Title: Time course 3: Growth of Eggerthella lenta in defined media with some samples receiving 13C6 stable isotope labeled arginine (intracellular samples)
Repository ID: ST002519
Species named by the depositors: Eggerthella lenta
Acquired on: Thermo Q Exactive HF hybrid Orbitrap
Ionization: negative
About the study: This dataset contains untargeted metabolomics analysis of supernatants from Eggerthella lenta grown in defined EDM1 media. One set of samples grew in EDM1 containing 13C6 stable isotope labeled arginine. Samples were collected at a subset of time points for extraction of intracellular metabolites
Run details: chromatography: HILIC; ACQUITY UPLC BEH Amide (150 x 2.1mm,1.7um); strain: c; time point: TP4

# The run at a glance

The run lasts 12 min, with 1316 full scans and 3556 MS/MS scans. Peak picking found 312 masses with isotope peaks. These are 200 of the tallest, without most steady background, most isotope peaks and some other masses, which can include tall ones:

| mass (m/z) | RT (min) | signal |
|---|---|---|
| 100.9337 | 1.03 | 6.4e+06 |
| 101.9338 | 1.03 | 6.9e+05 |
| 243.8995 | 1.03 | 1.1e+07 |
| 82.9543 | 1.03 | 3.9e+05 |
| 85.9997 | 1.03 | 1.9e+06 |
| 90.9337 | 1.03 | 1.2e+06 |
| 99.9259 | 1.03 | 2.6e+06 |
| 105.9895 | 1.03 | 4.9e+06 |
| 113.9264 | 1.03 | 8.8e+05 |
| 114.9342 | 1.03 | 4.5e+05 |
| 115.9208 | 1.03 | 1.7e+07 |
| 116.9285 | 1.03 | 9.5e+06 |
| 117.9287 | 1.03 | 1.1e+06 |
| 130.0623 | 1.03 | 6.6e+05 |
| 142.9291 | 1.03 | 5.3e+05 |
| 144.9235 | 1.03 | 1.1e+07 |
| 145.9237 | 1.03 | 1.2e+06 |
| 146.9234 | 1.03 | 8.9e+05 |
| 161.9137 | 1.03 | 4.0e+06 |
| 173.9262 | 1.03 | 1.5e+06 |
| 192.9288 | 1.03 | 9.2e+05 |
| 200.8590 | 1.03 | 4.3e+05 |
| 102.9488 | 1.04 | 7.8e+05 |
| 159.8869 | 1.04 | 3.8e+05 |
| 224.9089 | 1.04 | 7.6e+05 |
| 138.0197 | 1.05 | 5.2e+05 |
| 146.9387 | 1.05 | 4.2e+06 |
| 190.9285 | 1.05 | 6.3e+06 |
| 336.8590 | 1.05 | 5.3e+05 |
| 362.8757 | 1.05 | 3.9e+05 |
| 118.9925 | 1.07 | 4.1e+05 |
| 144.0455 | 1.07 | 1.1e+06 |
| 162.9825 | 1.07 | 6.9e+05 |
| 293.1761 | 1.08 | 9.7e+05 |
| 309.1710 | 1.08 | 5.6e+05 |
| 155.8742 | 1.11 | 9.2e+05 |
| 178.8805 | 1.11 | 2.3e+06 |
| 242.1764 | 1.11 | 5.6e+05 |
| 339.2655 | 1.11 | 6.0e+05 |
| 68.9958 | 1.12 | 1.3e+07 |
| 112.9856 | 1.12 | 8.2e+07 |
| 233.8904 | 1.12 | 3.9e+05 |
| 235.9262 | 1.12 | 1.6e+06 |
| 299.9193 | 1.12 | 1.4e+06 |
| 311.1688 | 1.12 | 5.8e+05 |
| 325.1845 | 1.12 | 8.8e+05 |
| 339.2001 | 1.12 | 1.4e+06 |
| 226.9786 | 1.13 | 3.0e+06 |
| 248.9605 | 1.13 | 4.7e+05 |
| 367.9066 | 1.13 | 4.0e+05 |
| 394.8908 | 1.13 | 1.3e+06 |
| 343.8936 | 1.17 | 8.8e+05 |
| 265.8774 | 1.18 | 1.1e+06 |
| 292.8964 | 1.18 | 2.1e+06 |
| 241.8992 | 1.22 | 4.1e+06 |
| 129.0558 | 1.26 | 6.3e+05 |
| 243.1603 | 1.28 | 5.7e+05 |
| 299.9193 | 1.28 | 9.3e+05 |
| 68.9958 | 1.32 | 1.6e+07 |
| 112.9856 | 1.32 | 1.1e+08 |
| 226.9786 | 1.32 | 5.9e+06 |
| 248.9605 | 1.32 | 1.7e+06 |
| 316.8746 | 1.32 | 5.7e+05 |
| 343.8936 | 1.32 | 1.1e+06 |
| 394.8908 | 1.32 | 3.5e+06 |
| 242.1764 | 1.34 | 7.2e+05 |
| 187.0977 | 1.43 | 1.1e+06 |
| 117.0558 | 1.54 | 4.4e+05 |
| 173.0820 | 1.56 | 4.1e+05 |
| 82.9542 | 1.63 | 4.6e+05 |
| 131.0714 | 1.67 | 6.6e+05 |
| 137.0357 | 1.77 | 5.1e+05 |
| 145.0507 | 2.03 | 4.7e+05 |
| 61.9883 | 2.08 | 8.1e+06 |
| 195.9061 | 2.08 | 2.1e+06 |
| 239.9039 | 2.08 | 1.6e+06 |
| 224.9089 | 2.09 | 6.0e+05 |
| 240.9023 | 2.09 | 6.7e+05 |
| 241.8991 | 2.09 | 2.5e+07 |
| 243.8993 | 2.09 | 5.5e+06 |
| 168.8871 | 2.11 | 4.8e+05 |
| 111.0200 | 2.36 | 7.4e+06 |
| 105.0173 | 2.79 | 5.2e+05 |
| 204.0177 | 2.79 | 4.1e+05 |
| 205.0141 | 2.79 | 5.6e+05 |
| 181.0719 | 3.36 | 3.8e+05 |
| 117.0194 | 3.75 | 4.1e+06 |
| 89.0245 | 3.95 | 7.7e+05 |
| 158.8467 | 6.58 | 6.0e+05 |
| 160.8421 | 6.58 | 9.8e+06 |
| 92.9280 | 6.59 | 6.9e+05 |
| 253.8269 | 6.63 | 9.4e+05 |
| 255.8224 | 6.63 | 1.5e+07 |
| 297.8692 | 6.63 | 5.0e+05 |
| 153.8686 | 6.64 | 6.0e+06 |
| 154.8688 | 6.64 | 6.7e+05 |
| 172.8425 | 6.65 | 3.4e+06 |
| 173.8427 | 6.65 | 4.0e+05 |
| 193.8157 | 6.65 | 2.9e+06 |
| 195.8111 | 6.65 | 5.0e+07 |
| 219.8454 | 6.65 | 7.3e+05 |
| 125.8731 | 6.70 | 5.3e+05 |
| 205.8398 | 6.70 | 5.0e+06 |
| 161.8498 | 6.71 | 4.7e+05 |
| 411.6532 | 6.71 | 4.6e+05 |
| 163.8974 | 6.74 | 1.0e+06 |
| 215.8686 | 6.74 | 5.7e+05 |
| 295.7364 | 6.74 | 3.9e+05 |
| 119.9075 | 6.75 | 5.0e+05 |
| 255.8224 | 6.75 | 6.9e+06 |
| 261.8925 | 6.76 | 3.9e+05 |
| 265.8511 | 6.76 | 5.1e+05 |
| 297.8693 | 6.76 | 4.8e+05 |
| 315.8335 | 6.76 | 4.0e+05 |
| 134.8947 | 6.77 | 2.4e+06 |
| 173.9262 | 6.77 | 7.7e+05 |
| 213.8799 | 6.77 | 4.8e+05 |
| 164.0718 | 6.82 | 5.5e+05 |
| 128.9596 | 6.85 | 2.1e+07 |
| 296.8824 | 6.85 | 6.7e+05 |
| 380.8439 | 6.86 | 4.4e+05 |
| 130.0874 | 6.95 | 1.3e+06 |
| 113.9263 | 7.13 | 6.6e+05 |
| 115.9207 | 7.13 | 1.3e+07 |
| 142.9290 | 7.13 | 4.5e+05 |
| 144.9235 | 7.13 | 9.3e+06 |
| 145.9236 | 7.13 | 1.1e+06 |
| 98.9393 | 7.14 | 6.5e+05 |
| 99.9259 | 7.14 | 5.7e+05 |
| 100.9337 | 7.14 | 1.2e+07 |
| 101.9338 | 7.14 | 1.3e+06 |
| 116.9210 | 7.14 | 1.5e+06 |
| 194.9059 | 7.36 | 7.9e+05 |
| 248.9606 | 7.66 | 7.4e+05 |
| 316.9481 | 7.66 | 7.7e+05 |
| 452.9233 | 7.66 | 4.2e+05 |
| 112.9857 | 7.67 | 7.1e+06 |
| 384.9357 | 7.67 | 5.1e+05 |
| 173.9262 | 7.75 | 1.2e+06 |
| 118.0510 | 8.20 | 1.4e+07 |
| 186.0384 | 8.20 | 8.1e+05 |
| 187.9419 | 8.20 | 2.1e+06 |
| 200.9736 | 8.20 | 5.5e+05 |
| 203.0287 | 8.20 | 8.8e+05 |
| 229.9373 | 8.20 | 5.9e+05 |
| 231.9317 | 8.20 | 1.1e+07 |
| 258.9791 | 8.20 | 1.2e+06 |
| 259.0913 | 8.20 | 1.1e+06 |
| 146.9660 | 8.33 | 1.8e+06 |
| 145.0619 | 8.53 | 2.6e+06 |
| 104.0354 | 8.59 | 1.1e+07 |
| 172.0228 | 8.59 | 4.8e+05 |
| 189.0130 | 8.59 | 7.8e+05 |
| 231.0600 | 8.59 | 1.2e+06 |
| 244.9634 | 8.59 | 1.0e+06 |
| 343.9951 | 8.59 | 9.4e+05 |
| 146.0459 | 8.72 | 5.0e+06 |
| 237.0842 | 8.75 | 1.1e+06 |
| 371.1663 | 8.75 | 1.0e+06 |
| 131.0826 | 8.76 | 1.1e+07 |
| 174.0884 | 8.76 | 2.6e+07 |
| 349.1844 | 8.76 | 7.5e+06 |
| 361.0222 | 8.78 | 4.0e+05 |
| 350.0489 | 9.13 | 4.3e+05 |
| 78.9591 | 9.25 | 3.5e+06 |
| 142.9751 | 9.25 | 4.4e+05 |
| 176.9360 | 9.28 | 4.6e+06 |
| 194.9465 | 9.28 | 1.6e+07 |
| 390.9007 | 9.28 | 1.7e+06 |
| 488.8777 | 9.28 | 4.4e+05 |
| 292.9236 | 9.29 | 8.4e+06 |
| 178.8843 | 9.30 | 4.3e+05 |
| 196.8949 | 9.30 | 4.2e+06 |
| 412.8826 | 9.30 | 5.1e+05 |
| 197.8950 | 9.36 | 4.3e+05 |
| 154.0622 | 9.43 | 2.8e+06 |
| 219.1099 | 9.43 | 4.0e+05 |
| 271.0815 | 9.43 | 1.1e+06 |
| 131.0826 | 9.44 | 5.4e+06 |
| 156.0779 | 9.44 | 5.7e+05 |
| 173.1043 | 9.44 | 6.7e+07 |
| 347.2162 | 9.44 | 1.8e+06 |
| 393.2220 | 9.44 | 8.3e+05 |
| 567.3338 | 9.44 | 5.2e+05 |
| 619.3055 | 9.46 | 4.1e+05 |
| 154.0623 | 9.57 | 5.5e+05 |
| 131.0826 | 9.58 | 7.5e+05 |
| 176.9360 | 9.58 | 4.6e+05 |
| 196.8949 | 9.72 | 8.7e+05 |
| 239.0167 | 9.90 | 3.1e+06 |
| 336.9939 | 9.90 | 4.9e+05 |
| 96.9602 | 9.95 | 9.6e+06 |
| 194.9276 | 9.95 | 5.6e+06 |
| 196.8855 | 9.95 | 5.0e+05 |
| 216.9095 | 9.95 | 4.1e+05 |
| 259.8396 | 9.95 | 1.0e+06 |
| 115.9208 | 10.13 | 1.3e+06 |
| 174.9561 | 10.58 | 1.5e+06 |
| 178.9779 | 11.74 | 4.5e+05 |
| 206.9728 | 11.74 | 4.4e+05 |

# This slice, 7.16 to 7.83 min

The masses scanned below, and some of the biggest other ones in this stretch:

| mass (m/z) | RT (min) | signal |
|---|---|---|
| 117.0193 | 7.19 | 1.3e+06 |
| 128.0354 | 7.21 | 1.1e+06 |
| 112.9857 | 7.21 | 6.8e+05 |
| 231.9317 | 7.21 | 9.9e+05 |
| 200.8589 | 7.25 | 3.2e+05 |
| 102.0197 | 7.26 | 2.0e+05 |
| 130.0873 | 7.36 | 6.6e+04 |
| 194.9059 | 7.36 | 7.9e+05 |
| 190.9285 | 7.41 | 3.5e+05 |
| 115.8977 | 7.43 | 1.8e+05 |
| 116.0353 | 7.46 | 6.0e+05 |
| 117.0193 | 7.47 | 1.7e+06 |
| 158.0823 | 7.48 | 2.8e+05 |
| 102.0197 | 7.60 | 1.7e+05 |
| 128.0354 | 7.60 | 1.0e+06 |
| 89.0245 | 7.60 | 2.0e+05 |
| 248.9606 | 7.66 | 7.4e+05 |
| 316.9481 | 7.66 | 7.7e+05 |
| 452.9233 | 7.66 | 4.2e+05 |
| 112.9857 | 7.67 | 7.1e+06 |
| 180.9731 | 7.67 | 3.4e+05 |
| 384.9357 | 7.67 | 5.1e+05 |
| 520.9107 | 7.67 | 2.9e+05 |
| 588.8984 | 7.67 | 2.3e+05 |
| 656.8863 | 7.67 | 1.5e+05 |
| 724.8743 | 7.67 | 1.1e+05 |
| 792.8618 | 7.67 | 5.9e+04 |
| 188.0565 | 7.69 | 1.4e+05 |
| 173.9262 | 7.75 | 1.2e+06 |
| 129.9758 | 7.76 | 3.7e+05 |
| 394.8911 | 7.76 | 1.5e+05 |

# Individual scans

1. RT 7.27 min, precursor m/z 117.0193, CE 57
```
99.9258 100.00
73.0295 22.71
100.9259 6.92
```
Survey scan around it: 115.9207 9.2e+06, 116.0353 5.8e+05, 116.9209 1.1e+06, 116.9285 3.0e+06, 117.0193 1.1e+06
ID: Composition C4H5O4-; not identified further. The spectrum may be mixed.

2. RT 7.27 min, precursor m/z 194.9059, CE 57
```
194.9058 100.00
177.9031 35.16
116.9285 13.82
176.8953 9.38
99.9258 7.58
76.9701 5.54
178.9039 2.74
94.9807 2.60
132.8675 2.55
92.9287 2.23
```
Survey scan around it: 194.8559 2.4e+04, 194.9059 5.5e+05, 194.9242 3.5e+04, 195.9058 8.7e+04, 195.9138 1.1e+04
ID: Likely inorganic or metal-containing ion. Confidence 0.80.

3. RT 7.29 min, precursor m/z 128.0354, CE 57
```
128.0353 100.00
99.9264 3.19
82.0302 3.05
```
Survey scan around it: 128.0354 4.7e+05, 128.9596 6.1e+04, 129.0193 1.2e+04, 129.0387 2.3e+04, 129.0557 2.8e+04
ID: Composition C5H6NO3-; not identified further. This scan alone may not settle the call.

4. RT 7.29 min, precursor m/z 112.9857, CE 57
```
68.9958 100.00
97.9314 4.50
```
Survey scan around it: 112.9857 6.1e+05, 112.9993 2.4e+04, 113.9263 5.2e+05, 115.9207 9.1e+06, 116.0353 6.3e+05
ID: Likely Trifluoroacetic acid, O=C(O)C(F)(F)F (C2HF3O2, [M-H]-). Confidence 0.76. Likely class: Carboxylic acids and derivatives.
Annotated peaks: 68.9958 = CF3- (CO2 lost)
Ranked candidates for C2HF3O2 [M-H]-: Trifluoroacetic acid, O=C(O)C(F)(F)F: 76%; something else: 24%

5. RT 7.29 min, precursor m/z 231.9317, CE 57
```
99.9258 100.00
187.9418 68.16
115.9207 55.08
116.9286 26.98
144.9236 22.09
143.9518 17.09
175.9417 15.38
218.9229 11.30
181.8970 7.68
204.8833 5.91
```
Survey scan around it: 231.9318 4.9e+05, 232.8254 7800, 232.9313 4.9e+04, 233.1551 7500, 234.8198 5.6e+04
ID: Likely inorganic or metal-containing ion. Confidence 0.80.

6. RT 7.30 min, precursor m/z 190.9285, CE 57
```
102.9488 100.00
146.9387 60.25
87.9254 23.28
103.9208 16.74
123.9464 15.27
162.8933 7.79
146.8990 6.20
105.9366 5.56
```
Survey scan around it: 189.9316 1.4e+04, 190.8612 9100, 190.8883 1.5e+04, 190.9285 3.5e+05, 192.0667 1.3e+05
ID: Likely inorganic or metal-containing ion. Confidence 0.80.

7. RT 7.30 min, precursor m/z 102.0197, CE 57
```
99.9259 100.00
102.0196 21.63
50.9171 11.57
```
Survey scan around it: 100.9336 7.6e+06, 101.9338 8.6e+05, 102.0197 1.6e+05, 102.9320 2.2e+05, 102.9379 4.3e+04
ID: Composition C3H4NO3-; not identified further. This scan alone may not settle the call. The spectrum may be mixed.

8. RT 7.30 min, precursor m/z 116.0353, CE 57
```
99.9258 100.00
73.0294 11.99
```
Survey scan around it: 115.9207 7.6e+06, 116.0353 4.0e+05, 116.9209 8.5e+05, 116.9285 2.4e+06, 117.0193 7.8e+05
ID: Composition C4H6NO3-; not identified further. Some main peaks are unassigned, so the spectrum may be mixed. The spectrum may be mixed.

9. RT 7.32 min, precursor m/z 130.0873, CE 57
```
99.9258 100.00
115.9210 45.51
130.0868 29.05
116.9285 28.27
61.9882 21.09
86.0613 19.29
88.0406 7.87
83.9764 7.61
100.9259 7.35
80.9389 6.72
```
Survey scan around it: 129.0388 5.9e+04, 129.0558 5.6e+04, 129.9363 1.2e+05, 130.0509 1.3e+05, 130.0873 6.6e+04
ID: Ion formula probably C6H12NO2-. Some main peaks are unassigned, so the spectrum may be mixed. The spectrum may be mixed.

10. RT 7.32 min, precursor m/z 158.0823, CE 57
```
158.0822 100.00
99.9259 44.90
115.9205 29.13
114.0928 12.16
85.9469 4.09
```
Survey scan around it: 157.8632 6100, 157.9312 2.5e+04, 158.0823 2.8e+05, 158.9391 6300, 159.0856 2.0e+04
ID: Likely inorganic or metal-containing ion. Confidence 0.80.

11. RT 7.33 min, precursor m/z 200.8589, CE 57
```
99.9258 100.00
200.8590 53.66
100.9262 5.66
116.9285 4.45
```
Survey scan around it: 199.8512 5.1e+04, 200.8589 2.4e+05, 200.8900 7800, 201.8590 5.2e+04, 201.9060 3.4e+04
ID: Likely inorganic or metal-containing ion. Confidence 0.80.

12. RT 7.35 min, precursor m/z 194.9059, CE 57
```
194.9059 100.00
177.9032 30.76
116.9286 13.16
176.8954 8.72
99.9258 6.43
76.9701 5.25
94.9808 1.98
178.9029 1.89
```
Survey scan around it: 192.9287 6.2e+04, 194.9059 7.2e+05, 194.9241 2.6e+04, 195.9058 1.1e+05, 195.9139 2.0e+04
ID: Likely inorganic or metal-containing ion. Confidence 0.80.

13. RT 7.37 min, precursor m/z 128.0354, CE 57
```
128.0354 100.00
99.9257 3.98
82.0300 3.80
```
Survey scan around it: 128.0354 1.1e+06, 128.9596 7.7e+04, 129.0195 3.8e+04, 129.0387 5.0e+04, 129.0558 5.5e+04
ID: Composition C5H6NO3-; not identified further. This scan alone may not settle the call.

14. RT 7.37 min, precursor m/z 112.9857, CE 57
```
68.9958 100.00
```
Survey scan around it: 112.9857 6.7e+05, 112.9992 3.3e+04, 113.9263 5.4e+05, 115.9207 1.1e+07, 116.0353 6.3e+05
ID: Likely Trifluoroacetic acid, O=C(O)C(F)(F)F (C2HF3O2, [M-H]-). Confidence 0.76. Likely class: Carboxylic acids and derivatives.
Annotated peaks: 68.9958 = CF3- (CO2 lost)
Ranked candidates for C2HF3O2 [M-H]-: Trifluoroacetic acid, O=C(O)C(F)(F)F: 76%; something else: 24%

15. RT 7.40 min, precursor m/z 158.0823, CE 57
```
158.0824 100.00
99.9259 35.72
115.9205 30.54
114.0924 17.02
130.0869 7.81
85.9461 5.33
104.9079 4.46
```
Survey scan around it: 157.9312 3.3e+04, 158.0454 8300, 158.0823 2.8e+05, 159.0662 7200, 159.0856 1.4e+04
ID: Likely inorganic or metal-containing ion. Confidence 0.80.

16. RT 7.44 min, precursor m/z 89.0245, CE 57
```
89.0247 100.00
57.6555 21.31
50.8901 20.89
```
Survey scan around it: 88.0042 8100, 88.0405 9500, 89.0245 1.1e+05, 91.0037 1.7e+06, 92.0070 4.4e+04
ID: Composition C3H5O3-; not identified further. This scan alone may not settle the call.

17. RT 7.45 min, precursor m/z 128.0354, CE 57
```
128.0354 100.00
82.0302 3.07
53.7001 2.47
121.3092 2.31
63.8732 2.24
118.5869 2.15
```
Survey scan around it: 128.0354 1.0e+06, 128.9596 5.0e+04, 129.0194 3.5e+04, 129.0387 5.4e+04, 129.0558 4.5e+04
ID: Composition C5H6NO3-; not identified further. This scan alone may not settle the call.

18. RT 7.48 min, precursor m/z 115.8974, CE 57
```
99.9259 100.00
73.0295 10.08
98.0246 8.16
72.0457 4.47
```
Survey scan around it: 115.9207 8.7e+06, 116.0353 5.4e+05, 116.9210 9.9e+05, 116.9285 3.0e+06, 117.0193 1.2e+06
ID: No formula scored well. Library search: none. The spectrum may be mixed.

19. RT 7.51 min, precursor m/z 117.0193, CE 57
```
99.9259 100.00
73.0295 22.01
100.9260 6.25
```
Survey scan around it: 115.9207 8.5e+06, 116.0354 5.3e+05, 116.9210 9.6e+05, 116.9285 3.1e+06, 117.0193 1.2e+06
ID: Composition C4H5O4-; not identified further. The spectrum may be mixed.

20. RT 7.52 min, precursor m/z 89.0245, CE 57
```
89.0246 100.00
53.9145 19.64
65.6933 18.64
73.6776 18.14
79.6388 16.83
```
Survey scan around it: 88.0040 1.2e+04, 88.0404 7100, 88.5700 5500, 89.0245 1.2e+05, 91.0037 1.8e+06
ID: Composition C3H5O3-; not identified further. This scan alone may not settle the call.

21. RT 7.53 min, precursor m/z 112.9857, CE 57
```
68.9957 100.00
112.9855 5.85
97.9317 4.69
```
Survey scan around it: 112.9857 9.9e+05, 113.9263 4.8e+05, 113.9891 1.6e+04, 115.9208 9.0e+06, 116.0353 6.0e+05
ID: Likely Trifluoroacetic acid, O=C(O)C(F)(F)F (C2HF3O2, [M-H]-). Confidence 0.82. Likely class: Carboxylic acids and derivatives.
Annotated peaks: 68.9957 = CF3- (CO2 lost); 112.9855 = precursor
Ranked candidates for C2HF3O2 [M-H]-: Trifluoroacetic acid, O=C(O)C(F)(F)F: 82%; something else: 18%

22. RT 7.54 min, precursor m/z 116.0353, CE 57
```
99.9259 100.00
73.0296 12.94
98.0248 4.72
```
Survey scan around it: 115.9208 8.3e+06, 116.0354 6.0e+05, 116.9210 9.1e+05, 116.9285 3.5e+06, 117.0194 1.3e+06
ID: Composition C4H6NO3-; not identified further. Some main peaks are unassigned, so the spectrum may be mixed. The spectrum may be mixed.

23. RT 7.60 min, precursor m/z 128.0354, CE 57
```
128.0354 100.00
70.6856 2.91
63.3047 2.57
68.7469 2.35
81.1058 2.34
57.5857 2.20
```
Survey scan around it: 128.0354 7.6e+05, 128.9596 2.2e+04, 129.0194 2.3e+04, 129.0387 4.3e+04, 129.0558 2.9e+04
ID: Composition C5H6NO3-; not identified further. This scan alone may not settle the call.

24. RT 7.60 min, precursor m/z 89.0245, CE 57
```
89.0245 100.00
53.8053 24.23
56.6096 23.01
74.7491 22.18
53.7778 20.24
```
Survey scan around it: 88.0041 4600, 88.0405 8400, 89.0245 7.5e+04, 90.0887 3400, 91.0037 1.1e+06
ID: Ion formula probably C3H5O3-. This scan alone may not settle the call.

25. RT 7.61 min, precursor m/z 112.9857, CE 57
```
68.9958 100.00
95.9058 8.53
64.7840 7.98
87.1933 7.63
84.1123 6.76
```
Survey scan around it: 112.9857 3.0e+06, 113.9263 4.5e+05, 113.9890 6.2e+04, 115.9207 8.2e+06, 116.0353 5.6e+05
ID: Likely Trifluoroacetic acid, O=C(O)C(F)(F)F (C2HF3O2, [M-H]-). Confidence 0.76. Likely class: Carboxylic acids and derivatives.
Annotated peaks: 68.9958 = CF3- (CO2 lost)
Ranked candidates for C2HF3O2 [M-H]-: Trifluoroacetic acid, O=C(O)C(F)(F)F: 76%; something else: 24%

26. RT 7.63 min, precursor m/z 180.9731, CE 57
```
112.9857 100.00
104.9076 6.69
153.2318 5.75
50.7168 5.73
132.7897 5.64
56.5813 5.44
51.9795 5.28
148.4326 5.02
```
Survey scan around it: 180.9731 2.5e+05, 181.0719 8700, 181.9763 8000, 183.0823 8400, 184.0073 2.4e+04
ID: This mass peaks at the same time as that of scan 14, and the two masses fit one molecule, C2HF3O2, as [M-H]- there and [M-H+HCOONa]- here. Likely Trifluoroacetic acid, O=C(O)C(F)(F)F (C2HF3O2, [M-H+HCOONa]-). Confidence 0.71. Likely class: Carboxylic acids and derivatives. This ion alone may not settle the call.
Annotated peaks: 112.9857 = C2F3O2- (CHNaO2 lost)

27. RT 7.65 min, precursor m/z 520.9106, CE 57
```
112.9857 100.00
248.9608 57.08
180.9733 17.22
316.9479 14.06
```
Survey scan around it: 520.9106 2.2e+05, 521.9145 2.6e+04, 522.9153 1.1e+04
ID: Likely inorganic or metal-containing ion. Confidence 0.80.

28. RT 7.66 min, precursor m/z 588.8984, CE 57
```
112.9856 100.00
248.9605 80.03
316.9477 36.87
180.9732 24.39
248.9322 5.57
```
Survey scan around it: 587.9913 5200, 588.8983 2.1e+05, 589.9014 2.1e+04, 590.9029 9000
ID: Likely inorganic or metal-containing ion. Confidence 0.80.

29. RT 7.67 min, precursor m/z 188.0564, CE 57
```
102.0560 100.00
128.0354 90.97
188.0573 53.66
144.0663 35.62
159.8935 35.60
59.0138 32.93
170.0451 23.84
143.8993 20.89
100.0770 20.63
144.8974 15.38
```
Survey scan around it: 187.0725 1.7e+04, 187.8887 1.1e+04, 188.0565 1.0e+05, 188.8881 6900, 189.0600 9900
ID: Composition C7H10NO5-; not identified further. Confidence 1.00. Likely class: Carboxylic acids and derivatives.
Annotated peaks: 59.0138 = C2H3O2-; 100.0770 = C5H10NO- (C2O4 lost); 102.0560 = C4H8NO2- (C3H2O3 lost); 128.0354 = C5H6NO3- (C2H4O2 lost); 144.0663 = C6H10NO3- (CO2 lost); 188.0573 = precursor

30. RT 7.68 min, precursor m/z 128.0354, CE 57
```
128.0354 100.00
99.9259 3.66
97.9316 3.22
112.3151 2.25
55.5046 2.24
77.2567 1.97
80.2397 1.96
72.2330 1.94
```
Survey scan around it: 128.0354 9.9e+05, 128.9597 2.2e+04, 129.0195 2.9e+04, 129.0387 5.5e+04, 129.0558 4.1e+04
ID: Composition C5H6NO3-; not identified further. This scan alone may not settle the call.

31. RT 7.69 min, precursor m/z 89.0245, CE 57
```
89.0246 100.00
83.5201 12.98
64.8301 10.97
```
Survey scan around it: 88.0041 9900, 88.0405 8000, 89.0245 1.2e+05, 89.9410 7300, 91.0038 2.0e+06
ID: Ion formula probably C3H5O3-. This scan alone may not settle the call.

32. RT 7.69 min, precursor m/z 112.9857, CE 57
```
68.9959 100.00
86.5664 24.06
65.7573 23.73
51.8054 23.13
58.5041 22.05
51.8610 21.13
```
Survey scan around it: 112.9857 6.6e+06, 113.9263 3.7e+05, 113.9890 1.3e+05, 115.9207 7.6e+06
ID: Composition C2F3O2-; not identified further. This scan alone may not settle the call. Some main peaks are unassigned, so the spectrum may be mixed.

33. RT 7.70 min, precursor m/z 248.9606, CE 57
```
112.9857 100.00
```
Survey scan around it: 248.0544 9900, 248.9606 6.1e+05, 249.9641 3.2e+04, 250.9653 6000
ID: This mass peaks at the same time as that of scan 14, and together they fit one molecule, C2HF3O2, as [M-H]- there and [2M+Na-2H]- here. Without that clue: Likely inorganic or metal-containing ion. Confidence 0.65.

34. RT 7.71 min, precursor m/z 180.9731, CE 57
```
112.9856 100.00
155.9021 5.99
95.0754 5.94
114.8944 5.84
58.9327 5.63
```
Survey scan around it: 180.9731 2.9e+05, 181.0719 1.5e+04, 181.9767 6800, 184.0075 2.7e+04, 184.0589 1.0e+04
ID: This mass peaks at the same time as that of scan 14, and together they fit one molecule, C2HF3O2, as [M-H]- there and [M-H+HCOONa]- here. From this scan alone: Likely inorganic or metal-containing ion. Confidence 0.65.

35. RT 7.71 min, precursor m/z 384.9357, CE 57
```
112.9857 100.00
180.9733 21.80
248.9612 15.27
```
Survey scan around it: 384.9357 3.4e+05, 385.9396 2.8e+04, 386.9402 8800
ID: Reads as salt cluster ion (C6O6F9Na2-). Confidence 0.96.

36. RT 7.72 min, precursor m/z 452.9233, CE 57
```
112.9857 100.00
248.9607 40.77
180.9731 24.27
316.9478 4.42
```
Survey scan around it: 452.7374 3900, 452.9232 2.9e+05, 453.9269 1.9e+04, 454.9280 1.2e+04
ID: Likely inorganic or metal-containing ion. Confidence 0.80.

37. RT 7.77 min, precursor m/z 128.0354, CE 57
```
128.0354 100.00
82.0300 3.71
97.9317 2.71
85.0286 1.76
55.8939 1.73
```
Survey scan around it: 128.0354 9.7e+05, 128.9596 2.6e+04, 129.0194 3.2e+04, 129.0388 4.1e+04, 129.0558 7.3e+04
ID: Composition C5H6NO3-; not identified further.

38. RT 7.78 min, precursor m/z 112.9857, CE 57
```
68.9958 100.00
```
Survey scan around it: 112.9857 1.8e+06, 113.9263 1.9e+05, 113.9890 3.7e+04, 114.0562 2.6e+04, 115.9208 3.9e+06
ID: Likely Trifluoroacetic acid, O=C(O)C(F)(F)F (C2HF3O2, [M-H]-). This scan alone may not settle the call. Confidence 0.76.
Annotated peaks: 68.9958 = CF3- (CO2 lost)
Ranked candidates for C2HF3O2 [M-H]-: Trifluoroacetic acid, O=C(O)C(F)(F)F: 76%; something else: 24%

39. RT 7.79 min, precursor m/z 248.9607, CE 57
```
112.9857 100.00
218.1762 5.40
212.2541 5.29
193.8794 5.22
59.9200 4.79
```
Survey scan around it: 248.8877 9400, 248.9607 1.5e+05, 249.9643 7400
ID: This mass peaks at the same time as that of scan 14, and the two masses fit one molecule, C2HF3O2, as [M-H]- there and [2M+Na-2H]- here. From this scan alone: Likely inorganic or metal-containing ion. Confidence 0.65.

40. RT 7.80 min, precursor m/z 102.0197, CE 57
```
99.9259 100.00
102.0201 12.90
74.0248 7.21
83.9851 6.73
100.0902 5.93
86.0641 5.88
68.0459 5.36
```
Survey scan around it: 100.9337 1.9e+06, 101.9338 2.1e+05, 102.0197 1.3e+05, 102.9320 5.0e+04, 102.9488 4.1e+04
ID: Composition C3H4NO3-; not identified further. This scan alone may not settle the call. The spectrum may be mixed.

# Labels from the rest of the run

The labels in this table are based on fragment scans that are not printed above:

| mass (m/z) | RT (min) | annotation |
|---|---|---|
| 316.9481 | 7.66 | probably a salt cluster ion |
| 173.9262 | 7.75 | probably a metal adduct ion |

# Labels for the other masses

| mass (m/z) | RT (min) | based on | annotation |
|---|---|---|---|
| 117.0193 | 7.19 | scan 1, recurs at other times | probably C4H5O4- (the spectrum may be mixed) (perhaps background, or a peak's tail) |
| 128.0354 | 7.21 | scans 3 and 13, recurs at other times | probably C5H6NO3- (perhaps background, or a peak's tail) |
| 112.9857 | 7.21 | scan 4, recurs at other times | likely Trifluoroacetic acid, C2HF3O2 [M-H]-, usually a lab contaminant (perhaps background, or a peak's tail) |
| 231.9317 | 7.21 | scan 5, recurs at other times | probably an inorganic or metal-containing ion (perhaps background, or a peak's tail) |
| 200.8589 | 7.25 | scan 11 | probably an inorganic or metal-containing ion |
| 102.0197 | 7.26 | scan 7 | probably C3H4NO3- (the spectrum may be mixed) |
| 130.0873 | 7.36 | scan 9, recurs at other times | tentatively C6H12NO2- (the spectrum may be mixed) (perhaps background, or a peak's tail) |
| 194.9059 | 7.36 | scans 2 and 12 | probably an inorganic or metal-containing ion |
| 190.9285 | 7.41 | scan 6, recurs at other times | probably an inorganic or metal-containing ion (perhaps background, or a peak's tail) |
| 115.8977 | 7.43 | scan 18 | unknown |
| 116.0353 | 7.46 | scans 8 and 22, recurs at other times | probably C4H6NO3- (the spectrum may be mixed) (perhaps background, or a peak's tail) |
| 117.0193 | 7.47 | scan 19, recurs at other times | probably C4H5O4- (the spectrum may be mixed) (perhaps background, or a peak's tail) |
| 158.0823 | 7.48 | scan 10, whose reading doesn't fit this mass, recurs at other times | unknown (perhaps background, or a peak's tail) |
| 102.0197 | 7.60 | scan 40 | probably C3H4NO3- (the spectrum may be mixed) |
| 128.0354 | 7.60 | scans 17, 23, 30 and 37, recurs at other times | probably C5H6NO3- (perhaps background, or a peak's tail) |
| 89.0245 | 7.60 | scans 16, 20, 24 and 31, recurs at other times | probably C3H5O3- (perhaps background, or a peak's tail) |
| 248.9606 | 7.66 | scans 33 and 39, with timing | probably [2M+Na-2H]- of the molecule that gives 112.9857 (likely Trifluoroacetic acid), usually a lab contaminant |
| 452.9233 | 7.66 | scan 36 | probably an inorganic or metal-containing ion |
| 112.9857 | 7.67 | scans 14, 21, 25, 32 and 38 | likely Trifluoroacetic acid, C2HF3O2 [M-H]-, usually a lab contaminant |
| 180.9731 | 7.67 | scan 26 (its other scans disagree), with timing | probably [M-H+HCOONa]- of the molecule that gives 112.9857 (likely Trifluoroacetic acid), usually a lab contaminant |
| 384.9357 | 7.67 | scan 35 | probably a salt cluster ion |
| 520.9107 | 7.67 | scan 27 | probably an inorganic or metal-containing ion |
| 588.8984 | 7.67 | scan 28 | probably an inorganic or metal-containing ion |
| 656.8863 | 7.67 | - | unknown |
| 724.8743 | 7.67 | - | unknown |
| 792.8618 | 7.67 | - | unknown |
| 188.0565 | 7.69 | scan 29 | C7H10NO5- |
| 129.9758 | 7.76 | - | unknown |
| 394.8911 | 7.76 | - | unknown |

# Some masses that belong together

- At 7.67 min, 3 masses probably come from one molecule, likely Trifluoroacetic acid (C2HF3O2), usually a lab contaminant: 112.9857 [M-H]-, 180.9731 [M-H+HCOONa]- and 248.9606 [2M+Na-2H]-.